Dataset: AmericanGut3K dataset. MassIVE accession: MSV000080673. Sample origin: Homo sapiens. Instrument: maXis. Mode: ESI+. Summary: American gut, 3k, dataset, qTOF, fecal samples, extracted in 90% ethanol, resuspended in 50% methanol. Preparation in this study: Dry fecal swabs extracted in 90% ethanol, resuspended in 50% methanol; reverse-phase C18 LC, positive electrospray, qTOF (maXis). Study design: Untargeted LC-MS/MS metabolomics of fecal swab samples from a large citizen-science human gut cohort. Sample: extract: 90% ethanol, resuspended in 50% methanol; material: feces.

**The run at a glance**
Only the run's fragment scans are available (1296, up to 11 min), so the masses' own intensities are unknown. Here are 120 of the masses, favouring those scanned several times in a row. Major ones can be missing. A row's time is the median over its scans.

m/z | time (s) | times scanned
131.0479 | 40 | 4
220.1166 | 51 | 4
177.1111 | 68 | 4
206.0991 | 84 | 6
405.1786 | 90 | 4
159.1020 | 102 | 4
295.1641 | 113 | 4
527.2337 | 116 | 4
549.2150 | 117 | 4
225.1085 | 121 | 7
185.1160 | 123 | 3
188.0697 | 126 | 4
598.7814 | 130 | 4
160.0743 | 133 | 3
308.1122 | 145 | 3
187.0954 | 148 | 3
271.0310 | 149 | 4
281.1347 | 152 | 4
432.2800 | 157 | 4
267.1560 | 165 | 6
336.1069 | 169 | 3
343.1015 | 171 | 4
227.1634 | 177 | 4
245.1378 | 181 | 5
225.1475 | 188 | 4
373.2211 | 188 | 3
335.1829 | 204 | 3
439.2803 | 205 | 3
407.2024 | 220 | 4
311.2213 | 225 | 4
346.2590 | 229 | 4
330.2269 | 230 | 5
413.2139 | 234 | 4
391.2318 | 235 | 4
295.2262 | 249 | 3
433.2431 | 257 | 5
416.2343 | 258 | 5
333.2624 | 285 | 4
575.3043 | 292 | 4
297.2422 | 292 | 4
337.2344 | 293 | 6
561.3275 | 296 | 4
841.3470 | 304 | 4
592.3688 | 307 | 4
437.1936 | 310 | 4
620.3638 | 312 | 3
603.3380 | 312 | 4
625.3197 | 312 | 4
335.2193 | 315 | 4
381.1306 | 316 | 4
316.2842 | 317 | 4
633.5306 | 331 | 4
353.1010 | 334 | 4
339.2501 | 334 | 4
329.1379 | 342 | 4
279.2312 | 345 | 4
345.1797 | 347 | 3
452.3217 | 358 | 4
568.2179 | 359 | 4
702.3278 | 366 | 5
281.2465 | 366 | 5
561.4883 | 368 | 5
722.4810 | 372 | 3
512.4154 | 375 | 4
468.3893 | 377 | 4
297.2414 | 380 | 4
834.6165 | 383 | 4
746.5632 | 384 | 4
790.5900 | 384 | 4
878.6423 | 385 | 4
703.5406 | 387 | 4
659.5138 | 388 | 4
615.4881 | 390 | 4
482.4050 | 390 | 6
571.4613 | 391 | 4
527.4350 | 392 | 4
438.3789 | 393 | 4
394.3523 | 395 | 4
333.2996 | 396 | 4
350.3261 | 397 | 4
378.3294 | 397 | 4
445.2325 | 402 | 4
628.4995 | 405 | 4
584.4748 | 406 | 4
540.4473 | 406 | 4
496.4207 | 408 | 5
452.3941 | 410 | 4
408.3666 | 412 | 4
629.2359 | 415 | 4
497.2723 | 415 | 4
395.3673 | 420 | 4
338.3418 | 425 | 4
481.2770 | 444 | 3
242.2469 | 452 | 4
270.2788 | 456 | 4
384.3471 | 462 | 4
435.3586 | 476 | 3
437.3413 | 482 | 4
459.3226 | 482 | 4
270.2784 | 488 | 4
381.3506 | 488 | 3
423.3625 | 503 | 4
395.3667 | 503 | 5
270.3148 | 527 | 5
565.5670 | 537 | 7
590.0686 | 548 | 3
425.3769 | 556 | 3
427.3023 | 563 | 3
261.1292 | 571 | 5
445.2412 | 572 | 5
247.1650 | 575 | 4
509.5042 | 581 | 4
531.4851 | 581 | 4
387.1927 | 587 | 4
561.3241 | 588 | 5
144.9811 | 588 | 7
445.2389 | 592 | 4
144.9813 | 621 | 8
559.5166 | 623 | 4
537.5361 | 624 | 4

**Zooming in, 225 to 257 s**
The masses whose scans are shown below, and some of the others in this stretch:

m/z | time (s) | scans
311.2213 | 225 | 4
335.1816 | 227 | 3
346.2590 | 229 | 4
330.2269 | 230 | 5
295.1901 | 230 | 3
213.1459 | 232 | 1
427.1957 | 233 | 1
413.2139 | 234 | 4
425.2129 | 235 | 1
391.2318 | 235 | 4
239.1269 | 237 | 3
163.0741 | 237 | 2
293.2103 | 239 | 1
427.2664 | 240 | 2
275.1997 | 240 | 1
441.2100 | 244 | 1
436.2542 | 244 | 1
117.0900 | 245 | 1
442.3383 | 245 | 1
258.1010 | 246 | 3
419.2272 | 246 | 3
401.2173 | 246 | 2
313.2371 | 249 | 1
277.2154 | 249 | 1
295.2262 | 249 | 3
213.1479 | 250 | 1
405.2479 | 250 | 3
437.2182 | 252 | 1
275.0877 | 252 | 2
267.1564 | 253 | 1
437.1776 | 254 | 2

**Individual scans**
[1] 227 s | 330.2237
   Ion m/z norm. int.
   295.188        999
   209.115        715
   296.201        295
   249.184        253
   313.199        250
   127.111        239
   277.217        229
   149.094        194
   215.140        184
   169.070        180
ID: No confident match or formula.

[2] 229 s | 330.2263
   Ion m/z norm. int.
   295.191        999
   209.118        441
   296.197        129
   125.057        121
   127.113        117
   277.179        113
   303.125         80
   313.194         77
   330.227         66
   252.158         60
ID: Best ion formula, uncertain: C17H32NO5+.
Peak assignments:
  252.158 = C14H22NO3+
  277.179 = C17H25O3+ loss of 2 H2O + NH3
  295.191 = C17H27O4+ loss of H2O + NH3
  330.227 = precursor

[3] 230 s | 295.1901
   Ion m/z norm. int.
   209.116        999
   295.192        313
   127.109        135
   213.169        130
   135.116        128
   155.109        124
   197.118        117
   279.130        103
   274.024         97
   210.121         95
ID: Ion formula C17H27O4+; adduct and structure open.
Peak assignments:
  135.116 = C10H15+
  209.116 = C12H17O3+ loss of C5H10O
  295.192 = precursor

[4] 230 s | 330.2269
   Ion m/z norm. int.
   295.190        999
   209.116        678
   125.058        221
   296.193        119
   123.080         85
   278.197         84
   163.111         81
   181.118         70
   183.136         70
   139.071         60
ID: Best ion formula, uncertain: C17H32NO5+.

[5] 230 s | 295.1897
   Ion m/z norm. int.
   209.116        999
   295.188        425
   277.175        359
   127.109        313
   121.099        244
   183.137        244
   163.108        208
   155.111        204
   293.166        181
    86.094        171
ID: Best ion formula, uncertain: C17H27O4+. Much of the strong signal is not assigned to this ion.

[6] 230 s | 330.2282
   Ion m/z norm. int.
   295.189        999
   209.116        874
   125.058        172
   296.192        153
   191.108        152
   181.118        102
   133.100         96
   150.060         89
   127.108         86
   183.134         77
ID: Ion formula C17H32NO5+; adduct and structure open. This scan alone may not settle the call. Much of the strong signal is not assigned to this ion.

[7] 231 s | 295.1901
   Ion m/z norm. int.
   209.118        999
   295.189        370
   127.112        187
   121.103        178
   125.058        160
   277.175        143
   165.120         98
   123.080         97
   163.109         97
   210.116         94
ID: Ion formula C17H27O4+; adduct and structure open.
Peak assignments:
  123.080 = C8H11O+
  127.112 = C8H15O+
  209.118 = C12H17O3+ loss of C5H10O
  295.189 = precursor

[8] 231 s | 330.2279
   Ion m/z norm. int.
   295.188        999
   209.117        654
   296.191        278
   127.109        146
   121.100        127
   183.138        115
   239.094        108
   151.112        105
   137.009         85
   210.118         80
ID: Ion formula C17H32NO5+; adduct and structure open.

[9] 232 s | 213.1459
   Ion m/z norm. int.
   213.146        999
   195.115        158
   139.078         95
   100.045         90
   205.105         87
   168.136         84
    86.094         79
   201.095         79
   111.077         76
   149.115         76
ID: Best ion formula, uncertain: C10H22NaO3+. This ion alone may not settle the call.

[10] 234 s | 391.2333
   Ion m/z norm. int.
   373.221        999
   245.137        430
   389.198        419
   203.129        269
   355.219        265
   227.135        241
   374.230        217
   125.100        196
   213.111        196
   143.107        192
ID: Mass differences fit H2O to 373.221. By mass alone: 143.107 C8H15O2+.

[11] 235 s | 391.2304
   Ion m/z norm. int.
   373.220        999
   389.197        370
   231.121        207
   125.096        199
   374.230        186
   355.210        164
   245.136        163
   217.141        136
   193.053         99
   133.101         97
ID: Mass differences fit H2O to 373.220, 2 H2O to 355.210. By mass alone: 133.101 C10H13+.

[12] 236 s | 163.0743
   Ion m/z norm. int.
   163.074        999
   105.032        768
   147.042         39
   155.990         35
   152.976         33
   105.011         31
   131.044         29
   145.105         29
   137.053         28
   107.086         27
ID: Best ion formula, uncertain: C10H11O2+. May be an in-source fragment.

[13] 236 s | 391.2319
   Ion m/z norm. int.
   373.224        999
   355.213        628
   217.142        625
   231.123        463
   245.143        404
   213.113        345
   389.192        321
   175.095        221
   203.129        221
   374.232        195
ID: Formula candidates: C20H31N4O4+, score 0.10.

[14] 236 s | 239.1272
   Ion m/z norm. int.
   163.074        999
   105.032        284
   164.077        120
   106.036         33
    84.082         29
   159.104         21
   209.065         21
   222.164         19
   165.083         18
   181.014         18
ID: C13H19O4+; most likely C13H18O4 as [M+H]+. No structure assigned. Class: Benzene and substituted derivatives. This scan alone may not settle the call.
Peak assignments:
  163.074 = C10H11O2+ loss of C3H8O2
Structure candidates for C13H18O4 [M+H]+, most likely first:
  17% 1-(2-hydroxypropoxy)propan-2-yl benzoate, CC(O)COCC(C)OC(=O)c1ccccc1
  8% 1-(1-hydroxypropan-2-yloxy)propan-2-yl benzoate, CC(CO)OCC(C)OC(=O)c1ccccc1
  8% 2-(2-hydroxypropoxy)propyl benzoate, CC(O)COC(C)COC(=O)c1ccccc1
  5% 3-(3-hydroxypropoxy)propyl benzoate, O=C(OCCCOCCCO)c1ccccc1
  4% 2-(1-hydroxypropan-2-yloxy)propyl benzoate, CC(CO)OC(C)COC(=O)c1ccccc1
  58% other

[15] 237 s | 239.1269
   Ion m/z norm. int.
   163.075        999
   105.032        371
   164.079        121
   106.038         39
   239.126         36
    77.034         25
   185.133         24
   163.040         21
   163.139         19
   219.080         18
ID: C13H19O4+; most likely C13H18O4 as [M+H]+. No structure assigned. Class: Benzene and substituted derivatives. This scan alone may not settle the call.
Peak assignments:
  105.032 = C7H5O+
  163.075 = C10H11O2+ loss of C3H8O2
  239.126 = precursor
Structure candidates for C13H18O4 [M+H]+, most likely first:
  17% 1-(2-hydroxypropoxy)propan-2-yl benzoate, CC(O)COCC(C)OC(=O)c1ccccc1
  8% 1-(1-hydroxypropan-2-yloxy)propan-2-yl benzoate, CC(CO)OCC(C)OC(=O)c1ccccc1
  8% 2-(2-hydroxypropoxy)propyl benzoate, CC(O)COC(C)COC(=O)c1ccccc1
  5% 3-(3-hydroxypropoxy)propyl benzoate, O=C(OCCCOCCCO)c1ccccc1
  4% 2-(1-hydroxypropan-2-yloxy)propyl benzoate, CC(CO)OC(C)COC(=O)c1ccccc1
  58% other

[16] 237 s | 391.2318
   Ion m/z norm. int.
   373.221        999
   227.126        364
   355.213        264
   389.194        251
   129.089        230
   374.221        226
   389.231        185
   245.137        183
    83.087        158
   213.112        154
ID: Mass differences fit H2O to 373.221.

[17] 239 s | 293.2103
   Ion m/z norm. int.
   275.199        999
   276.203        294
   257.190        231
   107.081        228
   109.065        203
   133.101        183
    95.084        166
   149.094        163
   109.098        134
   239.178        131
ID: Ion formula C18H29O3+; adduct and structure open.
Peak assignments:
  109.065 = C7H9O+
  133.101 = C10H13+
  239.178 = C18H23+ loss of 3 H2O
  257.190 = C18H25O+ loss of 2 H2O
  275.199 = C18H27O2+ loss of H2O

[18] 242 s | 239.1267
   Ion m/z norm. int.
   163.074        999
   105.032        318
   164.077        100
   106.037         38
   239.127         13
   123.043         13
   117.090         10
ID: C13H19O4+; most likely C13H18O4 as [M+H]+. No structure assigned. Class: Benzene and substituted derivatives.
Peak assignments:
  105.032 = C7H5O+
  163.074 = C10H11O2+ loss of C3H8O2
  239.127 = precursor

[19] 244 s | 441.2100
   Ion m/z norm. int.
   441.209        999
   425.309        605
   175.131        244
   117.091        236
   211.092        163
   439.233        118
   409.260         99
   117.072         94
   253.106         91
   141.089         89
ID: Best ion formula, uncertain: C20H34NaO9+. This ion alone may not settle the call.

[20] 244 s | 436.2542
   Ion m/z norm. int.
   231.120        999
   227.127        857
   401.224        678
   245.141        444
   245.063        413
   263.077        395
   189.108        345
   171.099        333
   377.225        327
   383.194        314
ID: Best ion formula, uncertain: C20H38NO9+. This ion alone may not settle the call.

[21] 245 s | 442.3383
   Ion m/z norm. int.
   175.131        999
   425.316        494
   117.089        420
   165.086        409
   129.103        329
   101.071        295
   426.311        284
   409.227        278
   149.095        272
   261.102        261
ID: Best ion formula, uncertain: C21H48NO8+. This scan alone may not settle the call.

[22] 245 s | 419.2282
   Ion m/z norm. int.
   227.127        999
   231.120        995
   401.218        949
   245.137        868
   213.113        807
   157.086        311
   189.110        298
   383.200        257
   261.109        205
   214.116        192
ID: Best ion formula, uncertain: C20H35O9+.
Peak assignments:
  157.086 = C8H13O3+
  213.113 = C11H17O4+
  227.127 = C12H19O4+
  245.137 = C12H21O5+
  401.218 = C20H33O8+ loss of H2O

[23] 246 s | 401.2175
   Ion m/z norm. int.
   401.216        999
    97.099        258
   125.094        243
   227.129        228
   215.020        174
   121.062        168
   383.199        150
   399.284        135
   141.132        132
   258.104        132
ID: Best ion formula, uncertain: C20H33O8+. This ion alone may not settle the call.

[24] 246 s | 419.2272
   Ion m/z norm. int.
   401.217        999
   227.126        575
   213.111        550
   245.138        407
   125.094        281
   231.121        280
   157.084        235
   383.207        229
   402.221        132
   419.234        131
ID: Best ion formula, uncertain: C20H35O9+.
Peak assignments:
  213.111 = C11H17O4+
  227.126 = C12H19O4+
  245.138 = C12H21O5+
  383.207 = C20H31O7+ loss of 2 H2O
  401.217 = C20H33O8+ loss of H2O

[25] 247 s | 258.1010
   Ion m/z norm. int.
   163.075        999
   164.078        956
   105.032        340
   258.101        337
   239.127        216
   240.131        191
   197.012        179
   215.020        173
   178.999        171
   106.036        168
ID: Not annotated.

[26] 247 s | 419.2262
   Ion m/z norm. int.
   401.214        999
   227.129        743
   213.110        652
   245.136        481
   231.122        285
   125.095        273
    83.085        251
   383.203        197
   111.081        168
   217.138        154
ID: Best ion formula, uncertain: C20H35O9+.

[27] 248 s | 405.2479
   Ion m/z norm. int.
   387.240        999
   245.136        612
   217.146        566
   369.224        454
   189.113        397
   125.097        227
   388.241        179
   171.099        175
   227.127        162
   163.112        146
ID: By mass alone: 163.112 C11H15O+. Formula candidates: C21H33N4O4+, score 0.16.

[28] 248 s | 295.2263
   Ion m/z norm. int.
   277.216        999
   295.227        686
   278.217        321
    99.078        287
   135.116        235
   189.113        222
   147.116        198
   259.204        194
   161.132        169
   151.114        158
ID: Ion formula C18H31O3+; adduct and structure open.
Peak assignments:
  135.116 = C10H15+
  147.116 = C11H15+
  161.132 = C12H17+
  259.204 = C18H27O+ loss of 2 H2O
  277.216 = C18H29O2+ loss of H2O
  295.227 = precursor

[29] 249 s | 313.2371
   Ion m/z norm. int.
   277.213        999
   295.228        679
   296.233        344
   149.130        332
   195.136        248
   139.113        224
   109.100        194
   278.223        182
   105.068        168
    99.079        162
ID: Ion formula C18H33O4+; adduct and structure open. This ion alone may not settle the call.

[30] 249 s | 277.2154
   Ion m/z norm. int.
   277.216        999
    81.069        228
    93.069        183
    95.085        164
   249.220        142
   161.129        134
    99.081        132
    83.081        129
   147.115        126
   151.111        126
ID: Best ion formula, uncertain: C18H29O2+.

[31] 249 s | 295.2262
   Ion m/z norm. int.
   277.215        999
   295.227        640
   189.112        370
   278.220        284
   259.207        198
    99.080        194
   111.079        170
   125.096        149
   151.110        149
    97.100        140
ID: Ion formula C18H31O3+; adduct and structure open.
Peak assignments:
  97.100 = C7H13+
  99.080 = C6H11O+
  111.079 = C7H11O+
  125.096 = C8H13O+
  277.215 = C18H29O2+ loss of H2O
  295.227 = precursor

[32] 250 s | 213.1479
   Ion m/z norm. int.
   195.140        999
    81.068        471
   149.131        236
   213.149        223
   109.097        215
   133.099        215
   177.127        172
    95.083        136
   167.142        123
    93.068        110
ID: Best ion formula, uncertain: C12H21O3+. This ion alone may not settle the call.

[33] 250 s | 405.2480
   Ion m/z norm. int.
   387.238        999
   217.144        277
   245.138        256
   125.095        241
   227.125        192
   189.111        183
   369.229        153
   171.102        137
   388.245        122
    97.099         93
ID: Best ion formula, uncertain: C20H37O8+.
Peak assignments:
  171.102 = C9H15O3+
  189.111 = C9H17O4+
  217.144 = C11H21O4+
  245.138 = C12H21O5+
  369.229 = C20H33O6+ loss of 2 H2O
  387.238 = C20H35O7+ loss of H2O

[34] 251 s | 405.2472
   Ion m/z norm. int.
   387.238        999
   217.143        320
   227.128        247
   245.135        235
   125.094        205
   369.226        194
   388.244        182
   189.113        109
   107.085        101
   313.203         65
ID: Best ion formula, uncertain: C20H37O8+.
Peak assignments:
  107.085 = C8H11+
  217.143 = C11H21O4+
  227.128 = C12H19O4+
  369.226 = C20H33O6+ loss of 2 H2O
  387.238 = C20H35O7+ loss of H2O

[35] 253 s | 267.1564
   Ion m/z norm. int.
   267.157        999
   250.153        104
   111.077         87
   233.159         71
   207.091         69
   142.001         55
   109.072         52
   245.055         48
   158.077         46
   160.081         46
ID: Best ion formula, uncertain: C13H24NaO4+.

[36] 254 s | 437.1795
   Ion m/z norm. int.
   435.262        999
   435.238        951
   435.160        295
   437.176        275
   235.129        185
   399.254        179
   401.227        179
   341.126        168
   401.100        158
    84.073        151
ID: Best ion formula, uncertain: C20H30NaO9+. This scan alone may not settle the call. Much of the strong signal is not assigned to this ion.

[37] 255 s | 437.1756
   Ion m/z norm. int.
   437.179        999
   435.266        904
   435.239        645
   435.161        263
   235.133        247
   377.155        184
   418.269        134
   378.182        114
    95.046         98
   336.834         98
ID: Best ion formula, uncertain: C20H30NaO9+. This scan alone may not settle the call.

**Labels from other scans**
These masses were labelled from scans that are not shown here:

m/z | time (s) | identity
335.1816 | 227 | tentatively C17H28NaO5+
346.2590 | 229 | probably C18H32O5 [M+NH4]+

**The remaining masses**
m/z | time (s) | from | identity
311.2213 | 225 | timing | probably [M+H-H2O]+ of the molecule that gives 346.2590 (C18H32O5)
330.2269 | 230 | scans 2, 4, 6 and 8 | tentatively C17H32NO5+
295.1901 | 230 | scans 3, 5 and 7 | C17H27O4+
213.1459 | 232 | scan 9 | tentatively C10H22NaO3+
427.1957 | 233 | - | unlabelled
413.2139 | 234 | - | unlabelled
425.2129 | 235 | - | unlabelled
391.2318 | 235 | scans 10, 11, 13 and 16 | unlabelled
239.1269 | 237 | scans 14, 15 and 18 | probably C13H18O4 [M+H]+
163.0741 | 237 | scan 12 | tentatively C10H11O2+
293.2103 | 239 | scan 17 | C18H29O3+
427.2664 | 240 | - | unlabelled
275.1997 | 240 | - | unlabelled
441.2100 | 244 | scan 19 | tentatively C20H34NaO9+
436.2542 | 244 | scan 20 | tentatively C20H38NO9+
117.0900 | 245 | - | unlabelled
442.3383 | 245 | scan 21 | tentatively C21H48NO8+
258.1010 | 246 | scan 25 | unlabelled
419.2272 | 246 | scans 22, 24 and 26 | tentatively C20H35O9+
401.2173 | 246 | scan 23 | tentatively C20H33O8+
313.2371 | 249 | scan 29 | probably C18H33O4+
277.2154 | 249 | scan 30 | tentatively C18H29O2+
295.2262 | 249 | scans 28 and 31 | C18H31O3+
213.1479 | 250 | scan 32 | tentatively C12H21O3+
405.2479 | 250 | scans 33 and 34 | tentatively C20H37O8+
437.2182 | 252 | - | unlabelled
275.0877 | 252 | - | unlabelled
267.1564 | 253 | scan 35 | tentatively C13H24NaO4+
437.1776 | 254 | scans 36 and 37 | tentatively C20H30NaO9+ (the spectrum may be mixed)

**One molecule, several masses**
- At 229 s, 2 masses probably come from one molecule, C18H32O5: 346.2590 [M+NH4]+ and 311.2213 [M+H-H2O]+.